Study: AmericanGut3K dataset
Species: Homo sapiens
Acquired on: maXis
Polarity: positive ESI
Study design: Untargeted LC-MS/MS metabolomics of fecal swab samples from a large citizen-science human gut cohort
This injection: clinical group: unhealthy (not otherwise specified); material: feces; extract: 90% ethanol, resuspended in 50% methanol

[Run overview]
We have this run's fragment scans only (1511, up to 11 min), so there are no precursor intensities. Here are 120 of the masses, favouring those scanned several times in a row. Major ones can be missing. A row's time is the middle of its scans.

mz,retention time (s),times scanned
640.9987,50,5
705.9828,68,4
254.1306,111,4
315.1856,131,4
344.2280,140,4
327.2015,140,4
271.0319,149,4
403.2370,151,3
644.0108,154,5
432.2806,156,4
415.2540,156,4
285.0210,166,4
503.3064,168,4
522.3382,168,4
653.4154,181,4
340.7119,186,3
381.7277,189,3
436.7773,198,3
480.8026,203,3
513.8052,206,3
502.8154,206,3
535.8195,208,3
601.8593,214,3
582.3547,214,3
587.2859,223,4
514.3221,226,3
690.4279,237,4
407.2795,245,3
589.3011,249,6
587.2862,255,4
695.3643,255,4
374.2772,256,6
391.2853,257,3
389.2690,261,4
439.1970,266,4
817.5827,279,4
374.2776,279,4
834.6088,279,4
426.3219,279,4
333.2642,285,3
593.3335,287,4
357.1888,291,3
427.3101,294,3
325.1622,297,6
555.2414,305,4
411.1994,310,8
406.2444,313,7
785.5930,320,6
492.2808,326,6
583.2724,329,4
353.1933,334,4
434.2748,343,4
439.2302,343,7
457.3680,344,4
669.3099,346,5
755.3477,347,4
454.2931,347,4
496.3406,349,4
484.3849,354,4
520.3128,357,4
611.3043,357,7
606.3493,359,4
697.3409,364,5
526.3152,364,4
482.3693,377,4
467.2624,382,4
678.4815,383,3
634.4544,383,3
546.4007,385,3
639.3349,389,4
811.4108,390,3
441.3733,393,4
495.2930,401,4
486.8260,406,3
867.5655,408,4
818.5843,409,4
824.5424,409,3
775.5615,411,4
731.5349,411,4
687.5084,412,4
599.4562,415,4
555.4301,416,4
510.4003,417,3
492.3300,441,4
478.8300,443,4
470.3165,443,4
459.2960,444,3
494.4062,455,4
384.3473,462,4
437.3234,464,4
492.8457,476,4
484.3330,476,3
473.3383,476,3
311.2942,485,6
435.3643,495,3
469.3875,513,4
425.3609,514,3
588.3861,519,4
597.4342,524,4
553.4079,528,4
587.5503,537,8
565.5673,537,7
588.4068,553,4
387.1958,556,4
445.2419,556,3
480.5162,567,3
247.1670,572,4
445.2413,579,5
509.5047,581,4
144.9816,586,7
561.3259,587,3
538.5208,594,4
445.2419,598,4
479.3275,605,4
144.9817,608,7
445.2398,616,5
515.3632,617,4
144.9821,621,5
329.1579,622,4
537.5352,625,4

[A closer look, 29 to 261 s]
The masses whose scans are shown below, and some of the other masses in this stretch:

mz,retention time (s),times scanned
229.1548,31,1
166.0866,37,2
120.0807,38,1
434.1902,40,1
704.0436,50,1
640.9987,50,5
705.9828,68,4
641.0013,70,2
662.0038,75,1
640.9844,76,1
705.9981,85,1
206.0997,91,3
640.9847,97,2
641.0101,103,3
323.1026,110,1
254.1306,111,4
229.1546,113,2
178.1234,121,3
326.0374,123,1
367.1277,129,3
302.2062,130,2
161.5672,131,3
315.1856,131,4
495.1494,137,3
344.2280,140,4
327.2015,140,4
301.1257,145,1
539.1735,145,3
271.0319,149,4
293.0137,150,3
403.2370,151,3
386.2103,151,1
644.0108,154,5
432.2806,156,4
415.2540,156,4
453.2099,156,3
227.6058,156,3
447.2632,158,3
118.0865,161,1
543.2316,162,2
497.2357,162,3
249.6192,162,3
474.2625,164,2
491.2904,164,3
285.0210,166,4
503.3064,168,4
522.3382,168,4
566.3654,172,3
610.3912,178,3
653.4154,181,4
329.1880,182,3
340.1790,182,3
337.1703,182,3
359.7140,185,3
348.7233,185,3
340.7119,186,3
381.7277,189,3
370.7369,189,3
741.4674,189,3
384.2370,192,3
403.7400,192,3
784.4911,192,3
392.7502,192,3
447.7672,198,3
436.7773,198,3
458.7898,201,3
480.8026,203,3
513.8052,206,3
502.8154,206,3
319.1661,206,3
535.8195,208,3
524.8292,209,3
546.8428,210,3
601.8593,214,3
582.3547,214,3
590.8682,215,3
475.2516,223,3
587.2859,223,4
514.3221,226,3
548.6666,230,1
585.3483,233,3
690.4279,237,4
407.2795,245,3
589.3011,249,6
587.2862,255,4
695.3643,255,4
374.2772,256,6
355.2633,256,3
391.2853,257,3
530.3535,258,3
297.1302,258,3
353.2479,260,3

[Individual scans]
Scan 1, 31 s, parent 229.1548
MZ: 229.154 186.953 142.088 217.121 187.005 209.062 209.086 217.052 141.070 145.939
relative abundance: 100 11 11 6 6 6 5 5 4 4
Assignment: Composition C11H21N2O3+; not identified further. This scan alone may not settle the call.

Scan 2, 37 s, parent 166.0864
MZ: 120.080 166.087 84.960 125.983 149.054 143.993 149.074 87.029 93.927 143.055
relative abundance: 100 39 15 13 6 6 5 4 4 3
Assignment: [M+H]+ of C9H11NO2, probably Phenylalanine, NC(Cc1ccccc1)C(=O)O. Likely class: Carboxylic acids and derivatives. This scan alone may not settle the call.
Chance of each structure for C9H11NO2 [M+H]+:
  Phenylalanine, NC(Cc1ccccc1)C(=O)O, p=0.85
  not listed, p=0.15
Peak assignments:
  m/z 120.080 C8H10N+ phenylalanine immonium
  m/z 166.087 precursor

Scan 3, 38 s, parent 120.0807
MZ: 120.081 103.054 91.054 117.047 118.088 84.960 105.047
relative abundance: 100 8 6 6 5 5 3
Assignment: Composition C8H10N+; not identified further.

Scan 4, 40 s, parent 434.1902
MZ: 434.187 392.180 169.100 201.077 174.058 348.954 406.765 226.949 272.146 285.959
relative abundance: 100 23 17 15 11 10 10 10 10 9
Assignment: Tentative composition C25H28N3O2S+. This scan alone may not settle the call.

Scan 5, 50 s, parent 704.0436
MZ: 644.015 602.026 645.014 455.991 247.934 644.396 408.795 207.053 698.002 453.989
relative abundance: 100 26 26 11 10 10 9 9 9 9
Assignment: Ion C19H22ClF3N3O20+; neutral C19H21ClF3N3O20, RDBE 9; structure open.
Peak assignments:
  m/z 207.053 C7H12ClN2O3+
  m/z 644.015 C17H19ClF2N2O20+•
  m/z 645.014 C16H18ClF2N3O20+•

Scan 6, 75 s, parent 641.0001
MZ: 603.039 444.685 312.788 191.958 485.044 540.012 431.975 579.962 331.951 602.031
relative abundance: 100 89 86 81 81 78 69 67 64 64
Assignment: Reads as inorganic or metal-containing ion.

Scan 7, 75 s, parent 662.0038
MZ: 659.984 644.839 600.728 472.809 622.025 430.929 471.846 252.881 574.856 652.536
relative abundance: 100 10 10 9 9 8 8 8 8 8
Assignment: Reads as inorganic or metal-containing ion.

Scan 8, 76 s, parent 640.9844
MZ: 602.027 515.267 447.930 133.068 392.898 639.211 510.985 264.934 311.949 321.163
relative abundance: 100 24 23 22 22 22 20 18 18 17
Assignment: Reads as inorganic or metal-containing ion.

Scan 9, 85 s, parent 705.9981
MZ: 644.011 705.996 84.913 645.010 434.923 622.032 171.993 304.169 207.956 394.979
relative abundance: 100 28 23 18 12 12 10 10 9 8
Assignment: Formula C21H24Cl2FNO18 ([M+K]+), rings plus double bonds: 9. No structure assigned.
Peak assignments:
  m/z 645.010 C19H22ClFKNO18+•
  m/z 705.996 precursor

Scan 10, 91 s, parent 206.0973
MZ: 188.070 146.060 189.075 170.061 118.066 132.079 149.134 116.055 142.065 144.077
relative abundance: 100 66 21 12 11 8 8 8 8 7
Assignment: By mass alone: 144.077 C5H10N3O2+. No confident formula. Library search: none.

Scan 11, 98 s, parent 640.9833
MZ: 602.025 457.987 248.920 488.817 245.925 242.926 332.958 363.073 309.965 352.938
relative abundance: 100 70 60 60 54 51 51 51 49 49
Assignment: Reads as inorganic or metal-containing ion.

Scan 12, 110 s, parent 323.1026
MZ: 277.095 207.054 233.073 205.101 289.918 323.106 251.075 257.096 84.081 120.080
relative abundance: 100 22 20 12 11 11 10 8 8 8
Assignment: Ion C18H15N2O4+, likely [M+H]+ of C18H14N2O4; structure open.

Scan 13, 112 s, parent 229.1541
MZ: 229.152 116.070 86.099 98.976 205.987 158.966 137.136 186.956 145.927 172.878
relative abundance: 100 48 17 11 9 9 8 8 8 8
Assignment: By mass alone: 116.070 C5H10NO2+. No confident formula. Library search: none.

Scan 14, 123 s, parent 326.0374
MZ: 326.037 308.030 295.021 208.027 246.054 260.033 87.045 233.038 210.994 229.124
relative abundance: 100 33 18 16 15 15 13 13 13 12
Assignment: Tentative composition C11H12N5O3S2+. This scan alone may not settle the call.

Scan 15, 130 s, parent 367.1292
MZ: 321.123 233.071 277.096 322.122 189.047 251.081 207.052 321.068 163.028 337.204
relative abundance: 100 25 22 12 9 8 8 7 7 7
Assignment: Tentative composition C20H19N2O5+. This scan alone may not settle the call.
Peak assignments:
  m/z 233.071 C15H9N2O+
  m/z 251.081 C15H11N2O2+
  m/z 277.096 C17H13N2O2+ (C3H6O3 lost)
  m/z 321.123 C19H17N2O3+ (CH2O2 lost)

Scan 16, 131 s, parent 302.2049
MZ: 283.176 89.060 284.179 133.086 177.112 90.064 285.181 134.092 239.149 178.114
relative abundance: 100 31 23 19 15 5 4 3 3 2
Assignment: Reads as magnesium adduct ion (MgC16H31O2Na+).

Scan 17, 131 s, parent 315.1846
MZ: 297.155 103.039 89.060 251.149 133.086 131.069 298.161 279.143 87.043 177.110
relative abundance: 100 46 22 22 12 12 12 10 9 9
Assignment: Reads as magnesium adduct ion (MgC15H31O3S+).

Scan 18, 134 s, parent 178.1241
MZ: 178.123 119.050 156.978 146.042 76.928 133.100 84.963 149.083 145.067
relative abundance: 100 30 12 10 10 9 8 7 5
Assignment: Neutral losses: C3H9N to 119.050. No confident formula. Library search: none.

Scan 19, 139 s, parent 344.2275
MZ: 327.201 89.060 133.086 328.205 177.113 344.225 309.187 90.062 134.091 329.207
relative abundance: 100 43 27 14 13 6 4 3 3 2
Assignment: [M+NH4]+ of C14H30O8, probably heptaethylene glycol, OCCOCCOCCOCCOCCOCCOCCO. This scan alone may not settle the call.
Chance of each structure for C14H30O8 [M+NH4]+:
  heptaethylene glycol, OCCOCCOCCOCCOCCOCCOCCO, p=0.89
  not listed, p=0.11
Peak assignments:
  m/z 89.060 C4H9O2+ (*CCOCCO)
  m/z 133.086 C6H13O3+ (*CCOCCOCCO)
  m/z 177.113 C8H17O4+ (*CCOCCOCCOCCO)
  m/z 327.201 C14H31O8+ (NH3 lost)
  m/z 344.225 precursor

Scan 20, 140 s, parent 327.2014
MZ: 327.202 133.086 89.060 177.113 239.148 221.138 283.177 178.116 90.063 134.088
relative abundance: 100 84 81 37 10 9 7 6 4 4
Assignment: Elutes with scan 19, and together they fit one molecule, C14H30O8, as [M+NH4]+ there and [M+H]+ here. [M+H]+ of C14H30O8: heptaethylene glycol, OCCOCCOCCOCCOCCOCCOCCO. Likely class: Organooxygen compounds. This scan alone may not settle the call.
Chance of each structure for C14H30O8 [M+H]+:
  heptaethylene glycol, OCCOCCOCCOCCOCCOCCOCCO, p=0.92
  not listed, p=0.08
Peak assignments:
  m/z 89.060 C4H9O2+ (*CCOCCO)
  m/z 133.086 C6H13O3+ (*CCOCCOCCO)
  m/z 221.138 C10H21O5+ (*CCOCCOCCOCCOCCO)
  m/z 239.148 C10H23O6+ (*OCCOCCOCCOCCOCCO)
  m/z 327.202 precursor

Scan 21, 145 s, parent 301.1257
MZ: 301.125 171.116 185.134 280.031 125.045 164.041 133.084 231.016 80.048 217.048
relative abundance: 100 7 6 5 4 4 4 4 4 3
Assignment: Tentative composition C12H22NaO7+. Another ion of the same compound would help confirm this.

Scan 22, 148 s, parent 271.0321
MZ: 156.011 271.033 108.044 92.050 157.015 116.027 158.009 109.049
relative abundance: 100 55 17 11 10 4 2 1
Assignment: [M+H]+, C9H10N4O2S2, Cc1nnc(NS(=O)(=O)c2ccc(N)cc2)s1, sulfamethizole [level 2].
Peak assignments:
  m/z 92.050 C6H6N+ (*c1ccc(N)cc1)
  m/z 108.044 C6H6NO+
  m/z 116.027 C3H6N3S+
  m/z 156.011 C6H6NO2S+ (*S(=O)(=O)c1ccc(N)cc1)
  m/z 158.009 C6H8NS2+
  m/z 271.033 precursor

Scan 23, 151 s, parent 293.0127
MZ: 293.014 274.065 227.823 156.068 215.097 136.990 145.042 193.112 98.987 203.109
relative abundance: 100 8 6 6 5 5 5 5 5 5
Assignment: Elutes with scan 22, and the two masses fit one molecule, C9H10N4O2S2, as [M+H]+ there and [M+Na]+ here. So this ion is probably C9H10N4NaO2S2+.

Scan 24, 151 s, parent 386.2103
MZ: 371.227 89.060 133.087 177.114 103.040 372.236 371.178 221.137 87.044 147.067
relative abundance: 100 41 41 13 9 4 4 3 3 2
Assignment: Reads as magnesium adduct ion (MgC13H34N2O9+). This scan alone may not settle the call.

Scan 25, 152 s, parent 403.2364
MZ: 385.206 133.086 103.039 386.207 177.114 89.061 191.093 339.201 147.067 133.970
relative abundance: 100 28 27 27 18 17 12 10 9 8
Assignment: Reads as magnesium adduct ion (MgC14H36N4O6Na+).

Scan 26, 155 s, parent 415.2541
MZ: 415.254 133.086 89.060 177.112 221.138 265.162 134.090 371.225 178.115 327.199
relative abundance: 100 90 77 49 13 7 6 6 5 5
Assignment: Nonaethylene glycol, C18H38O10, [M+H]+, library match (level 2). SMILES OCCOCCOCCOCCOCCOCCOCCOCCOCCO.
Peak assignments:
  m/z 89.060 C4H9O2+ (*CCOCCO)
  m/z 133.086 C6H13O3+ (*CCOCCOCCO)
  m/z 177.112 C8H17O4+ (*CCOCCOCCOCCO)
  m/z 221.138 C10H21O5+ (*CCOCCOCCOCCOCCO)
  m/z 327.199 C14H31O8+ (*OCCOCCOCCOCCOCCOCCOCCO)
  m/z 415.254 precursor

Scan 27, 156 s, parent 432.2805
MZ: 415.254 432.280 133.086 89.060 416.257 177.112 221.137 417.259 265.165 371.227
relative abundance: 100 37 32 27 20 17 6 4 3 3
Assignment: Appears at about the same time as scan 26, and together they fit one molecule, C18H38O10, as [M+H]+ there and [M+NH4]+ here. [M+NH4]+ of C18H38O10, probably Nonaethylene glycol, OCCOCCOCCOCCOCCOCCOCCOCCOCCO.
Chance of each structure for C18H38O10 [M+NH4]+:
  Nonaethylene glycol, OCCOCCOCCOCCOCCOCCOCCOCCOCCO, p=0.87
  not listed, p=0.13
Peak assignments:
  m/z 89.060 C4H9O2+ (*CCOCCO)
  m/z 133.086 C6H13O3+ (*CCOCCOCCO)
  m/z 177.112 C8H17O4+ (*CCOCCOCCOCCO)
  m/z 415.254 C18H39O10+ (NH3 lost)
  m/z 432.280 precursor

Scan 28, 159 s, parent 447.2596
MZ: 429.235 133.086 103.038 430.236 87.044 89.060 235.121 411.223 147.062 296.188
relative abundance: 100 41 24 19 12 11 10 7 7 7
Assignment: By mass alone: 133.086 C6H13O3+, 103.038 C4H7O3+, 89.060 C4H9O2+, 87.044 C4H7O2+. No confident formula. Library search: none.

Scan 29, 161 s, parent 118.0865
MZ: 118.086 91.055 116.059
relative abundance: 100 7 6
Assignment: Composition C5H12NO2+; not identified further. This scan alone may not settle the call.

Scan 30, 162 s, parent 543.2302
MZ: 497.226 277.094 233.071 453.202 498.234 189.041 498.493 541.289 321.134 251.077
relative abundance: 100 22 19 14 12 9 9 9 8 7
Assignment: Formula candidates: C26H36N2NaO9+, score 0.14. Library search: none.

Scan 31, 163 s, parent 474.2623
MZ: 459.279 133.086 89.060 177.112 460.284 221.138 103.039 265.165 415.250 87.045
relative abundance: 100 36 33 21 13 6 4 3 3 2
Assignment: By mass alone: 133.086 C6H13O3+, 89.060 C4H9O2+. No confident formula. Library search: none.

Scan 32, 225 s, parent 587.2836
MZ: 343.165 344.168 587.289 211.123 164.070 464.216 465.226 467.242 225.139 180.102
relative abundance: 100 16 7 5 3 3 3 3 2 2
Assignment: Ion C33H39N4O6+, likely [M+H]+ of C33H38N4O6; structure open. Likely class: Tetrapyrroles and derivatives.
Chance of each structure for C33H38N4O6 [M+H]+:
  C=CC1=C(C)C(Cc2[nH]c(C=C3N=C(CC4NC(=O)C(C)=C4C=C)C(C)=C3CCC(=O)O)c(CCC(=O)O)c2C)NC1=O (in silico), p=0.12
  not listed, p=0.88
Peak assignments:
  m/z 211.123 C14H15N2+
  m/z 343.165 C19H23N2O4+
  m/z 587.289 precursor

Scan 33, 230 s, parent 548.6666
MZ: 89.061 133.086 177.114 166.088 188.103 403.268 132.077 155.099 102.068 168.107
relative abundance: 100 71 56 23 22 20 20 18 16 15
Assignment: By mass alone: 133.086 C6H13O3+. No confident formula. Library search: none.

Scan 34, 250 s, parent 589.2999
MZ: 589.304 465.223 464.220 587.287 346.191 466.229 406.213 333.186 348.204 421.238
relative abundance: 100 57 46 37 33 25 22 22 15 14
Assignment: Ion C33H41N4O6+, likely [M+H]+ of C33H40N4O6; structure open.
Chance of each structure for C33H40N4O6 [M+H]+:
  CC=C1C(=Cc2[nH]c(C=C3N=C(CC4NC(=O)C(CC)=C4C)C(C)=C3CCC(=O)O)c(CCC(=O)O)c2C)NC(=O)C1C (in silico), p=0.11
  not listed, p=0.89
Peak assignments:
  m/z 346.191 C22H24N3O+
  m/z 348.204 C19H28N2O4+•
  m/z 464.220 C31H30NO3+
  m/z 465.223 C26H31N3O5+•
  m/z 589.304 precursor

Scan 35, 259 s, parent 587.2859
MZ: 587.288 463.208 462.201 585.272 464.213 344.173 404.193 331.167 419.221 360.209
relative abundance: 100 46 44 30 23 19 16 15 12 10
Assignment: Ion C33H39N4O6+, likely [M+H]+ of C33H38N4O6; structure open. Likely class: Tetrapyrroles and derivatives.
Peak assignments:
  m/z 344.173 C19H24N2O4+•
  m/z 360.209 C25H28O2+•
  m/z 404.193 C21H28N2O6+•
  m/z 462.201 C26H28N3O5+
  m/z 463.208 C26H29N3O5+•
  m/z 587.288 precursor

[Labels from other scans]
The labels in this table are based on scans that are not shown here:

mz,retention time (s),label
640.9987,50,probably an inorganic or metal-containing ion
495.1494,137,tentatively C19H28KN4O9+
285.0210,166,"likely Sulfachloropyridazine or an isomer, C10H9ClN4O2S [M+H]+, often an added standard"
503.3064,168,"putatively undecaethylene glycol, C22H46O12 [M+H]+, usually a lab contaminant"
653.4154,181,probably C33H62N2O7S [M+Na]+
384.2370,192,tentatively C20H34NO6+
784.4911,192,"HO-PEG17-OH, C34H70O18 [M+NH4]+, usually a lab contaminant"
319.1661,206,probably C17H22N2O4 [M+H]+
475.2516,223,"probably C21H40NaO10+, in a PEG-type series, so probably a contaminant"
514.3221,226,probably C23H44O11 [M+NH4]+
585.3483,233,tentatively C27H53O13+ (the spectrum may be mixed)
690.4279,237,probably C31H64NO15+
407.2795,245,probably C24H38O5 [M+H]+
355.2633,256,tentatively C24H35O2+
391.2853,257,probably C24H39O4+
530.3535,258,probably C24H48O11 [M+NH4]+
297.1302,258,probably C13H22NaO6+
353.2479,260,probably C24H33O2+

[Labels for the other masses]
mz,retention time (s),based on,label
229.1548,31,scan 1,probably C11H21N2O3+
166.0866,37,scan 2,"likely Phenylalanine, C9H11NO2 [M+H]+"
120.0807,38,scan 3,probably C8H10N+
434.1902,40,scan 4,tentatively C25H28N3O2S+
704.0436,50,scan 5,C19H22ClF3N3O20+
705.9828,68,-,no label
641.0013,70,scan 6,probably an inorganic or metal-containing ion
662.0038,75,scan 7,probably an inorganic or metal-containing ion
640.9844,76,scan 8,probably an inorganic or metal-containing ion
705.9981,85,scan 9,probably C21H24Cl2FNO18 [M+K]+
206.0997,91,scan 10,no label
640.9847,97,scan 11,probably an inorganic or metal-containing ion
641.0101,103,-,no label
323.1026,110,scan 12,probably C18H14N2O4 [M+H]+
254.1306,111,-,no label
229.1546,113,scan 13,no label
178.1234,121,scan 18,no label
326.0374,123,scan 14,tentatively C11H12N5O3S2+
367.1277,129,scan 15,tentatively C20H19N2O5+
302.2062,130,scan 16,probably a magnesium adduct ion
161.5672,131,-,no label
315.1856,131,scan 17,probably a magnesium adduct ion
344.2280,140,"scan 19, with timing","probably [M+NH4]+ of the molecule that gives 327.2015 (likely heptaethylene glycol), usually a lab contaminant"
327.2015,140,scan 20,"likely heptaethylene glycol, C14H30O8 [M+H]+, usually a lab contaminant"
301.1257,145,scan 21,tentatively C12H22NaO7+
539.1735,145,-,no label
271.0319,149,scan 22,"putatively sulfamethizole, C9H10N4O2S2 [M+H]+, often an added standard"
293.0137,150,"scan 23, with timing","probably [M+Na]+ of the molecule that gives 271.0319 (putatively sulfamethizole), often an added standard"
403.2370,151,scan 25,probably a magnesium adduct ion
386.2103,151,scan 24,probably a magnesium adduct ion
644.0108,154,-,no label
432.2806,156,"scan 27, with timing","probably [M+NH4]+ of the molecule that gives 415.2540 (putatively Nonaethylene glycol), usually a lab contaminant"
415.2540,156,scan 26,"putatively Nonaethylene glycol, C18H38O10 [M+H]+, usually a lab contaminant"
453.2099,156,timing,"probably [M+K]+ of the molecule that gives 415.2540 (putatively Nonaethylene glycol), usually a lab contaminant"
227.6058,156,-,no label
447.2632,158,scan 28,no label
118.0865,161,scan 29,probably C5H12NO2+
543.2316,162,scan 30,no label
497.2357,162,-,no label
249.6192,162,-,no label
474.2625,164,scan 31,no label
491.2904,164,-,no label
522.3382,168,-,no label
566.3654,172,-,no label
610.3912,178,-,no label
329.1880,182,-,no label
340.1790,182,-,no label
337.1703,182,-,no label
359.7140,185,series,"probably an ethoxylated polymer, in a series 44.026 Da apart in neutral mass"
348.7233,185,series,"probably an ethoxylated polymer, in a series 44.026 Da apart in neutral mass"
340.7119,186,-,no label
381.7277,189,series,"probably an ethoxylated polymer, in a series 44.026 Da apart in neutral mass"
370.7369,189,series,"probably an ethoxylated polymer, in a series 44.026 Da apart in neutral mass"
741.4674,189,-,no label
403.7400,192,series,"probably an ethoxylated polymer, in a series 44.026 Da apart in neutral mass"
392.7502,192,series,"probably an ethoxylated polymer, in a series 44.026 Da apart in neutral mass"
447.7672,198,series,"probably an ethoxylated polymer, in a series 44.026 Da apart in neutral mass"
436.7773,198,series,"probably an ethoxylated polymer, in a series 44.026 Da apart in neutral mass"
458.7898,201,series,"probably an ethoxylated polymer, in a series 44.026 Da apart in neutral mass"
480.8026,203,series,"probably an ethoxylated polymer, in a series 44.026 Da apart in neutral mass"
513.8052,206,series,"probably an ethoxylated polymer, in a series 44.026 Da apart in neutral mass"
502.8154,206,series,"probably an ethoxylated polymer, in a series 44.026 Da apart in neutral mass"
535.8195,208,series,"probably an ethoxylated polymer, in a series 44.026 Da apart in neutral mass"
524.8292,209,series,"probably an ethoxylated polymer, in a series 44.026 Da apart in neutral mass"
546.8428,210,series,"probably an ethoxylated polymer, in a series 44.026 Da apart in neutral mass"
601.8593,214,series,"probably an ethoxylated polymer, in a series 44.026 Da apart in neutral mass"
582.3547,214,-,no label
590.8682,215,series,"probably an ethoxylated polymer, in a series 44.026 Da apart in neutral mass"
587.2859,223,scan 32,probably C33H38N4O6 [M+H]+
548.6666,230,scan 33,no label
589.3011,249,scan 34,probably C33H40N4O6 [M+H]+
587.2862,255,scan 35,probably C33H38N4O6 [M+H]+
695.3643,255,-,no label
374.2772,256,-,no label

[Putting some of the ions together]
- At 140 s, 2 masses probably come from one molecule, likely heptaethylene glycol (C14H30O8), usually a lab contaminant: 327.2015 [M+H]+ and 344.2280 [M+NH4]+.
- At 149 s, 2 masses probably come from one molecule, putatively sulfamethizole (C9H10N4O2S2), often an added standard: 271.0319 [M+H]+ and 293.0137 [M+Na]+.
- At 156 s, 3 masses probably come from one molecule, putatively Nonaethylene glycol (C18H38O10), usually a lab contaminant: 415.2540 [M+H]+, 432.2806 [M+NH4]+ and 453.2099 [M+K]+.